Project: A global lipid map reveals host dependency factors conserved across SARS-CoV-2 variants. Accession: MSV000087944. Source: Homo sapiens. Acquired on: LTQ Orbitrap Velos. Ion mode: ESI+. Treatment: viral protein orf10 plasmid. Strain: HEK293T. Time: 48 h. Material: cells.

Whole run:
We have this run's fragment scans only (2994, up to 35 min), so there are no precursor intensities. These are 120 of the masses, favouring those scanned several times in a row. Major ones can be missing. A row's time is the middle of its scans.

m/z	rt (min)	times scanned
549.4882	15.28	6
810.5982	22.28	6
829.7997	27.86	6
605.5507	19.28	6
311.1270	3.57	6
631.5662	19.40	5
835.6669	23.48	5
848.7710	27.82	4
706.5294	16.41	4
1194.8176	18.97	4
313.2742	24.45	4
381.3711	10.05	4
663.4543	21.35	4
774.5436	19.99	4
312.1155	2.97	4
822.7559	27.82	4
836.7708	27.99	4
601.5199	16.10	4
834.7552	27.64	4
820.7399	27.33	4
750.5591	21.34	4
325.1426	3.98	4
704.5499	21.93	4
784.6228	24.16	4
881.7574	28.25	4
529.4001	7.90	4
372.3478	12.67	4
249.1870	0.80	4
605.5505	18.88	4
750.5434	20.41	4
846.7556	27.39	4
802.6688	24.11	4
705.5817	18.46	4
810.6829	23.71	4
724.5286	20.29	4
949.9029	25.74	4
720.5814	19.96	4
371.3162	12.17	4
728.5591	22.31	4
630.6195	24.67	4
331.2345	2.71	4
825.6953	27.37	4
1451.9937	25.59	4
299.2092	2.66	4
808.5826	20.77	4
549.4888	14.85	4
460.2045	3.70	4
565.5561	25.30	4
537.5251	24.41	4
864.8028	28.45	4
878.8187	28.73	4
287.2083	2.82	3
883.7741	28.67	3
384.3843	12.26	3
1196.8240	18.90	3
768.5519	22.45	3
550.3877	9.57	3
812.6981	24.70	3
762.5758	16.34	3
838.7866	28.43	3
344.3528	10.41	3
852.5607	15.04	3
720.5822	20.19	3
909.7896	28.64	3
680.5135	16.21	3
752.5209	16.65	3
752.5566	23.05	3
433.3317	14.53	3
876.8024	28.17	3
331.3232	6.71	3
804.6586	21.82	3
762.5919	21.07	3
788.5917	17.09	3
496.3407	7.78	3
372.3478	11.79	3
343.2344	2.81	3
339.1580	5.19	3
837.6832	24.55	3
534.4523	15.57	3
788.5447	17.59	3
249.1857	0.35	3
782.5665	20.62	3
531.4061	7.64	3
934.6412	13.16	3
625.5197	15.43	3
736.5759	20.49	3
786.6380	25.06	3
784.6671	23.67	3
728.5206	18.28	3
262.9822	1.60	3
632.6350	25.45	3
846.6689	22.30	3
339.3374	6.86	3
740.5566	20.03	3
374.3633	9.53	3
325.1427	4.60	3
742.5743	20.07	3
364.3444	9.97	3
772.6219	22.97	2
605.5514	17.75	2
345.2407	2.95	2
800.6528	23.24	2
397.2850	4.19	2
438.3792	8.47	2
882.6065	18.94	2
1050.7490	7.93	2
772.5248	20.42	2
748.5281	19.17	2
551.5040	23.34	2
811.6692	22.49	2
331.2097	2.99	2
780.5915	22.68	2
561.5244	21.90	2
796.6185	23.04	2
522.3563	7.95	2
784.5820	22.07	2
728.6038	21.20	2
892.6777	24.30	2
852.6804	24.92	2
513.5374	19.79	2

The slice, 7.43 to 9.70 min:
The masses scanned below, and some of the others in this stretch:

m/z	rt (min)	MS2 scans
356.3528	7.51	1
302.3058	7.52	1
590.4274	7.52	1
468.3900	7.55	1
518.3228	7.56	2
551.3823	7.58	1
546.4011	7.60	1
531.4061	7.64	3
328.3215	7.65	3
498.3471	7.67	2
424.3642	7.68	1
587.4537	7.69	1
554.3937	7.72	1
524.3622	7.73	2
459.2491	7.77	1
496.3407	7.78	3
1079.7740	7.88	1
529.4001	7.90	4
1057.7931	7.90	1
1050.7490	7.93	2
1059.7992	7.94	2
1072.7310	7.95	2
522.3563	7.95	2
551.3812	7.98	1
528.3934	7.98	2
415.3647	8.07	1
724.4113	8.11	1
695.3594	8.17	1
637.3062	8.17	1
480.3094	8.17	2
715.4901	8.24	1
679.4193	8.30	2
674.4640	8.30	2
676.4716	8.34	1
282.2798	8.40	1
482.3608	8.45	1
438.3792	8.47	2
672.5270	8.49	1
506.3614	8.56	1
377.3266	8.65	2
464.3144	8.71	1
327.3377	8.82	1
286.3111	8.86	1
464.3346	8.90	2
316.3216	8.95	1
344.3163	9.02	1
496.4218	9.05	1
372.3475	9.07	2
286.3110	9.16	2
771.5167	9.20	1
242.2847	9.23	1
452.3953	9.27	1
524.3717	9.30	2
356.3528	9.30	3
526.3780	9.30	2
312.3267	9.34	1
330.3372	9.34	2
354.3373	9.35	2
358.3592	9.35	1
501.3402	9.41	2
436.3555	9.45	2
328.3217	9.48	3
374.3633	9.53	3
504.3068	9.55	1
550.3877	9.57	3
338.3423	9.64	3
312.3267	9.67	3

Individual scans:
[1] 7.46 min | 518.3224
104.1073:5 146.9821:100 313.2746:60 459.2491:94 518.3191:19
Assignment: A weak lead: LPC 16:0, C24H50NO7P, [M+Na]+.
Assigned peaks: 104.1073: C5H14NO+; 146.9821: C2H5NaO4P+; 313.2746: C19H37O3+; 459.2491: C21H41NaO7P+ loss of C3H9N; 518.3191: C24H50NNaO7P+ (precursor)

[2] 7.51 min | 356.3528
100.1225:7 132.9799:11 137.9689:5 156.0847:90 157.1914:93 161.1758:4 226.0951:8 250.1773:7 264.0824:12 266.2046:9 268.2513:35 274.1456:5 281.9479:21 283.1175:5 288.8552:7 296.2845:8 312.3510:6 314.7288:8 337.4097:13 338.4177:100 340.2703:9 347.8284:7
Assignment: Best ion formula, uncertain: C22H46NO2+. Some main peaks are unassigned, so the spectrum may be mixed.

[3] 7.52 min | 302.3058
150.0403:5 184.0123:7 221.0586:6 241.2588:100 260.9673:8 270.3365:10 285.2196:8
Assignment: Ion formula C18H40NO2+; adduct and structure open. Some main peaks are unassigned, so the spectrum may be mixed.

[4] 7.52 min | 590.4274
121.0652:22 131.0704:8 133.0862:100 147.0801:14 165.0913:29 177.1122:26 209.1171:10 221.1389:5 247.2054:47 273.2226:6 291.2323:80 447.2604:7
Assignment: [M+NH4]+ of C31H56O9; a weak lead is CCCCCCCCCc1ccc(OCCOCCOCCOCCOCCOCCOCCOCCO)cc1 or something close to it.
Assigned peaks: 121.0652: C8H9O+; 131.0704: C6H11O3+; 147.0801: C10H11O+; 165.0913: C10H13O2+; 209.1171: C12H17O3+; 247.2054: C17H27O+; 273.2226: C19H29O+; 291.2323: C19H31O2+; 447.2604: C22H39O9+
Possible structures for C31H56O9 [M+NH4]+ (probability): CCCCCCCCCc1ccc(OCCOCCOCCOCCOCCOCCOCCOCCO)cc1: 0.29; CCC(C)CCC(CC)c1ccc(OCCOCCOCCOCCOCCOCCOCCOCCO)cc1: 0.04; CCCCCCC(C)(C)c1ccc(OCCOCCOCCOCCOCCOCCOCCOCCO)cc1: 0.04; CCCCC(CCCC)c1ccc(OCCOCCOCCOCCOCCOCCOCCOCCO)cc1: 0.03; not listed: 0.60

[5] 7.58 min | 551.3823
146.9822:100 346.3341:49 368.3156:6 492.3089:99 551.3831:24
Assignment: Best ion formula, uncertain: C32H52N2NaO4+. Another ion of the same compound would help confirm this.
Assigned peaks: 346.3341: C23H42N2+•; 368.3156: C22H42NO3+; 492.3089: C29H43NNaO4+ loss of C3H9N; 551.3831: C32H52N2NaO4+ (precursor)

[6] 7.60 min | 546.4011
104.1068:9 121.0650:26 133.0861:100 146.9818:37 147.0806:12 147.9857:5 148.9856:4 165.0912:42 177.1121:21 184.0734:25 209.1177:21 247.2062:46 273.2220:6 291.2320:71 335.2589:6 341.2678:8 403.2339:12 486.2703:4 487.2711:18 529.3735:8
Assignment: [M+NH4]+ of C29H52O8; a weak lead is CCCCCCCCCc1ccc(OCCOCCOCCOCCOCCOCCOCCO)cc1 or something close to it.
Assigned peaks: 121.0650: C8H9O+; 147.0806: C10H11O+; 165.0912: C10H13O2+; 209.1177: C12H17O3+; 247.2062: C17H27O+; 273.2220: C19H29O+; 291.2320: C19H31O2+; 403.2339: C20H35O8+; 529.3735: C29H53O8+ loss of NH3
Possible structures for C29H52O8 [M+NH4]+ (probability): CCCCCCCCCc1ccc(OCCOCCOCCOCCOCCOCCOCCO)cc1: 0.21; CCCCCCC(C)(C)c1ccc(OCCOCCOCCOCCOCCOCCOCCO)cc1: 0.17; not listed: 0.62

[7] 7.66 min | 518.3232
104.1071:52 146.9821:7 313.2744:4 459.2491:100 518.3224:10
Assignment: Likely the lipid LPC 16:0 (C24H50NO7P, [M+Na]+).
Assigned peaks: 104.1071: C5H14NO+; 146.9821: C2H5NaO4P+; 313.2744: C19H37O3+; 459.2491: C21H41NaO7P+ loss of C3H9N; 518.3224: C24H50NNaO7P+ (precursor)

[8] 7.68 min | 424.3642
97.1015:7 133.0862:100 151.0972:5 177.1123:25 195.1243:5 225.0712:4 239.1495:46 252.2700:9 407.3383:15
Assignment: [M+NH4]+ of C22H46O6; a weak lead is Laureth-5, CCCCCCCCCCCCOCCOCCOCCOCCOCCO or something close to it.
Assigned peaks: 97.1015: C7H13+; 151.0972: C6H15O4+; 239.1495: C10H23O6+; 407.3383: C22H47O6+ loss of NH3

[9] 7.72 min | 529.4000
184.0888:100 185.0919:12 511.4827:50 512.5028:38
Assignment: Best ion formula, uncertain: C32H53N2O4+.
Assigned peaks: 184.0888: C13H12O+•

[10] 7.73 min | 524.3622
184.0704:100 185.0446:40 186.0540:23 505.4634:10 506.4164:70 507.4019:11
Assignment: Best ion formula, uncertain: C26H53NO7P+. The selected precursor is its M+2 isotope peak.

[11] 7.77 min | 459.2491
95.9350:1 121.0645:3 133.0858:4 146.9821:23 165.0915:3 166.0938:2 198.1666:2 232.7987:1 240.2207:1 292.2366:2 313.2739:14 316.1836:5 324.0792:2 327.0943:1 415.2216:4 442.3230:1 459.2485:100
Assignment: Ion C21H41NaO7P+, likely [M+Na]+ of C21H41O7P; structure open.
Assigned peaks: 121.0645: C8H9O+; 133.0858: C6H13O3+; 146.9821: C2H5NaO4P+; 165.0915: C10H13O2+; 313.2739: C19H37O3+; 415.2216: C19H37NaO6P+ loss of C2H4O; 459.2485: C21H41NaO7P+ (precursor)
Possible structures for C21H41O7P [M+Na]+ (probability): C=COP(=O)(O)OCC(O)COC(=O)CCCCCCCCCCCCCCC: 0.25; CCCCCCCCCCCCCCCC(=O)OCC(O)COP1(=O)OCCO1 (in silico): 0.10; not listed: 0.65

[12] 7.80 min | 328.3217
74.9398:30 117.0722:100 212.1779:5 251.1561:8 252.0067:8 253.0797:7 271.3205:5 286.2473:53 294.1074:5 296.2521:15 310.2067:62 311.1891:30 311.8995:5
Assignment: Best ion formula, uncertain: C20H42NO2+. Some main peaks are unassigned, so the spectrum may be mixed.

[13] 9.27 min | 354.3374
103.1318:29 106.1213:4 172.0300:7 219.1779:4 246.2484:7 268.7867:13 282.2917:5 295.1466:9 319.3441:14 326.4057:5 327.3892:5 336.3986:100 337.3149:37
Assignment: Ion formula C22H44NO2+; adduct and structure open. A better scan would help confirm this. Some main peaks are unassigned, so the spectrum may be mixed.

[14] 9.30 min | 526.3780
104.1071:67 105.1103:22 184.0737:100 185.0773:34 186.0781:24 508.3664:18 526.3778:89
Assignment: Ion formula C26H55NO7P+; adduct and structure open. Class: Glycerophospholipids. The selected precursor is its M+2 isotope peak.

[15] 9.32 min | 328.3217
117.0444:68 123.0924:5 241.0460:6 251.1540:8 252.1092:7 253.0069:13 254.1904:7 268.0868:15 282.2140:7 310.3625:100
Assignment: Best ion formula, uncertain: C20H42NO2+. Some main peaks are unassigned, so the spectrum may be mixed.

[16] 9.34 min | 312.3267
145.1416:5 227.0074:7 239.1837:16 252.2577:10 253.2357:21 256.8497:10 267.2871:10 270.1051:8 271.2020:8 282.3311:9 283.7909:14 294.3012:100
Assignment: Best ion formula, uncertain: C20H42NO+. A better scan would help confirm this. Some main peaks are unassigned, so the spectrum may be mixed.

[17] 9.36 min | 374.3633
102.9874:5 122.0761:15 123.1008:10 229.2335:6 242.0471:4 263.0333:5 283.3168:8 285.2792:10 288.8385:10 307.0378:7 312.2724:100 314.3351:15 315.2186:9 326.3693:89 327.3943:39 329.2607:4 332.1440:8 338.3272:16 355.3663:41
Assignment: Best ion formula, uncertain: C22H48NO3+. Some main peaks are unassigned, so the spectrum may be mixed.

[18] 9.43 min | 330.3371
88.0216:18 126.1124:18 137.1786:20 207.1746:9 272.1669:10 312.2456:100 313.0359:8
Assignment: Ion C20H44NO2+, likely [M+NH4]+ of C20H40O2; structure open. Some main peaks are unassigned, so the spectrum may be mixed.

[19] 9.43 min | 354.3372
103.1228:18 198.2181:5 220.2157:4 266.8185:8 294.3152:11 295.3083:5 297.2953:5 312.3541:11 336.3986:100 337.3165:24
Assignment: Best ion formula, uncertain: C22H44NO2+. Some main peaks are unassigned, so the spectrum may be mixed.

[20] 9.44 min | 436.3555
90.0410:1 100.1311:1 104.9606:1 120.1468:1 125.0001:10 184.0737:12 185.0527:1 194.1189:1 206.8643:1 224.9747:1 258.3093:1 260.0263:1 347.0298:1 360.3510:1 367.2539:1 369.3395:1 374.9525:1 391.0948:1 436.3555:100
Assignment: Best ion formula, uncertain: C23H51NO4P+.
Assigned peaks: 125.0001: C2H6O4P+; 184.0737: C5H15NO4P+; 436.3555: C23H51NO4P+ (precursor)
Possible structures (probability): 2-[hydroxy(octadecoxy)phosphoryl]oxyethyl-trimethylazanium, CCCCCCCCCCCCCCCCCCOP(=O)([O-])OCC[N+](C)(C)C as [M+H]+: 0.16; CCCCCCCCCCCCCCC(CCC)OP(=O)(O)OCC[N+](C)(C)C as [M]+: 0.07; CCCCCCCCCCCOP(=O)([O-])OCC[N+](C)(C)CCCCCCCC as [M+H]+: 0.06; CCCCCCCCCCCCCCCCC(C)OP(=O)(O)OCC[N+](C)(C)C as [M]+: 0.05; hexadecyl 1-(trimethylazaniumyl)butyl phosphate, CCCCCCCCCCCCCCCCOP(=O)([O-])OC(CCC)[N+](C)(C)C as [M+H]+: 0.04; not listed: 0.62

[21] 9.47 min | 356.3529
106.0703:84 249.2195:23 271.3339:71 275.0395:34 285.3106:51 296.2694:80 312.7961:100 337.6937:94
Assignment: Best ion formula, uncertain: C22H46NO2+. Some main peaks are unassigned, so the spectrum may be mixed.

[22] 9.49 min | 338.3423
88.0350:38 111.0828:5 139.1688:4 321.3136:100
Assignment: Ion formula C22H44NO+; adduct and structure open. A better scan would help confirm this.

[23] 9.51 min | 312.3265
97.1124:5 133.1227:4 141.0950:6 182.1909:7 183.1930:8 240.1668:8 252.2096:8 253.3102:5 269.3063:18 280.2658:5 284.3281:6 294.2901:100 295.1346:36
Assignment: Best ion formula, uncertain: C20H42NO+. A better scan would help confirm this.

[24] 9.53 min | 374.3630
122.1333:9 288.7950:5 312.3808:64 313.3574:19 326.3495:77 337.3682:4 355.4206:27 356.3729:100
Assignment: Best ion formula, uncertain: C22H48NO3+. A better scan would help confirm this. Some main peaks are unassigned, so the spectrum may be mixed.

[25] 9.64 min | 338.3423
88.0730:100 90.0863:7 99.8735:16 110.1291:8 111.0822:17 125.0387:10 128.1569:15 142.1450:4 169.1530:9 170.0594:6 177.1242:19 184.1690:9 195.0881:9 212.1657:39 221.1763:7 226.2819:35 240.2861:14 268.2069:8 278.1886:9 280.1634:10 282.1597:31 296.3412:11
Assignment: Best ion formula, uncertain: C22H44NO+. A better scan would help confirm this. Some main peaks are unassigned, so the spectrum may be mixed.

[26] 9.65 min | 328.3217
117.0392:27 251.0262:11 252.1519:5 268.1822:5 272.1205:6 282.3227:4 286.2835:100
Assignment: Ion formula C20H42NO2+; adduct and structure open. Some main peaks are unassigned, so the spectrum may be mixed.

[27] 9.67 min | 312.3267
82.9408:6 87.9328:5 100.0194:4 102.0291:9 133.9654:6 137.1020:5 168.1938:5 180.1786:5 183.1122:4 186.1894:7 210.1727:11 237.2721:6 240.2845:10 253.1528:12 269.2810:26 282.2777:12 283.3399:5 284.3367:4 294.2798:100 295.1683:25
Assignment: Best ion formula, uncertain: C20H42NO+. A better scan would help confirm this. Some main peaks are unassigned, so the spectrum may be mixed.

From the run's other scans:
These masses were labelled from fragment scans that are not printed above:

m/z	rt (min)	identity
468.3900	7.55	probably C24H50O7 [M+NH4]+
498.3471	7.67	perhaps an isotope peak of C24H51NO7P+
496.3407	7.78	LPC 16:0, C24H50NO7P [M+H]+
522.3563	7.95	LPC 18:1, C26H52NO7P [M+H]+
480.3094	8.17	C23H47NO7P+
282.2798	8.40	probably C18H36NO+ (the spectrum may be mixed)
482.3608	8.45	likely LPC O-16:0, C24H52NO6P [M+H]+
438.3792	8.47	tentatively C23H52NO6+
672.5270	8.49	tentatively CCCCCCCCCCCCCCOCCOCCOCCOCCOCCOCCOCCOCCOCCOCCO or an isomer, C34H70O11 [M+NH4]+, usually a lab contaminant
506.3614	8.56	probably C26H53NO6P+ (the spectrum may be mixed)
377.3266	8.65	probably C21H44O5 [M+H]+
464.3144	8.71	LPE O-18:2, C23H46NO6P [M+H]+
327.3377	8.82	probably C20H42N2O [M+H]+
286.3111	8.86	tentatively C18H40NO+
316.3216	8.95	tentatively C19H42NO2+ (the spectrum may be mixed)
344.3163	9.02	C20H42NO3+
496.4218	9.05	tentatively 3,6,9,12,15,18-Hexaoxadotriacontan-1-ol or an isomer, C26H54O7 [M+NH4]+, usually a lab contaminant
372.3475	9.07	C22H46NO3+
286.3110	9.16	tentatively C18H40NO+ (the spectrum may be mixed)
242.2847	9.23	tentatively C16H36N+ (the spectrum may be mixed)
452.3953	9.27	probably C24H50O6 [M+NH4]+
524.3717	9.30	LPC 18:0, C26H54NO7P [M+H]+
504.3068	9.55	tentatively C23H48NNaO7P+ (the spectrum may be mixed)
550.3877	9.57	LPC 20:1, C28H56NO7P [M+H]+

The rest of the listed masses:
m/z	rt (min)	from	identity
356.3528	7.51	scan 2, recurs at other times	tentatively C22H46NO2+ (the spectrum may be mixed) (perhaps background, or a peak's tail)
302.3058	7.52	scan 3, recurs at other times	probably C18H40NO2+ (the spectrum may be mixed) (perhaps background, or a peak's tail)
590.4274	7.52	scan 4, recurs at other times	tentatively CCCCCCCCCc1ccc(OCCOCCOCCOCCOCCOCCOCCOCCO)cc1 or an isomer, C31H56O9 [M+NH4]+, usually a lab contaminant (perhaps background, or a peak's tail)
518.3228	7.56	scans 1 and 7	likely LPC 16:0, C24H50NO7P [M+Na]+
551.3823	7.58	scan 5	tentatively C32H52N2NaO4+
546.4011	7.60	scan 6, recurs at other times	tentatively CCCCCCCCCc1ccc(OCCOCCOCCOCCOCCOCCOCCO)cc1 or an isomer, C29H52O8 [M+NH4]+, usually a lab contaminant (perhaps background, or a peak's tail)
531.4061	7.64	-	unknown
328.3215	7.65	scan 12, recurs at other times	tentatively C20H42NO2+ (the spectrum may be mixed) (perhaps background, or a peak's tail)
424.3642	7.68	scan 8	tentatively Laureth-5 or an isomer, C22H46O6 [M+NH4]+, usually a lab contaminant
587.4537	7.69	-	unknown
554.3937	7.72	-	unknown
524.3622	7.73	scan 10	perhaps an isotope peak of C26H53NO7P+
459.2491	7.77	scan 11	probably C21H41O7P [M+Na]+
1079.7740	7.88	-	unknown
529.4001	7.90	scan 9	tentatively C32H53N2O4+
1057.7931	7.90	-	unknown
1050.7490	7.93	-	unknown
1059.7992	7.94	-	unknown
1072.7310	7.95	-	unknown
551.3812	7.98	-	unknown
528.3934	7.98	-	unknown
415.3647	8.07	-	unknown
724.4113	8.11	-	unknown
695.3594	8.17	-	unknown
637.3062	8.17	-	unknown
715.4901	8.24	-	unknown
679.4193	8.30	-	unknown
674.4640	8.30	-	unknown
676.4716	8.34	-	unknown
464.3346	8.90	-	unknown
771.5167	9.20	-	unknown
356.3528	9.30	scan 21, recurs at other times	tentatively C22H46NO2+ (the spectrum may be mixed) (perhaps background, or a peak's tail)
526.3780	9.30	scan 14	perhaps an isotope peak of C26H55NO7P+
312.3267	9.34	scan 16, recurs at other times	tentatively C20H42NO+ (the spectrum may be mixed) (perhaps background, or a peak's tail)
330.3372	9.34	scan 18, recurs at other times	probably C20H40O2 [M+NH4]+ (the spectrum may be mixed) (perhaps background, or a peak's tail)
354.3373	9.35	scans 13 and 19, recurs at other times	probably C22H44NO2+ (the spectrum may be mixed) (perhaps background, or a peak's tail)
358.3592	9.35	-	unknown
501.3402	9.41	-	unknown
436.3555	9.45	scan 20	tentatively C23H51NO4P+
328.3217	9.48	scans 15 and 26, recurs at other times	tentatively C20H42NO2+ (the spectrum may be mixed) (perhaps background, or a peak's tail)
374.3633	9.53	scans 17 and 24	tentatively C22H48NO3+ (the spectrum may be mixed)
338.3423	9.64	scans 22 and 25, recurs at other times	probably C22H44NO+ (perhaps background, or a peak's tail)
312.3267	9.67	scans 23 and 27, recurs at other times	tentatively C20H42NO+ (perhaps background, or a peak's tail)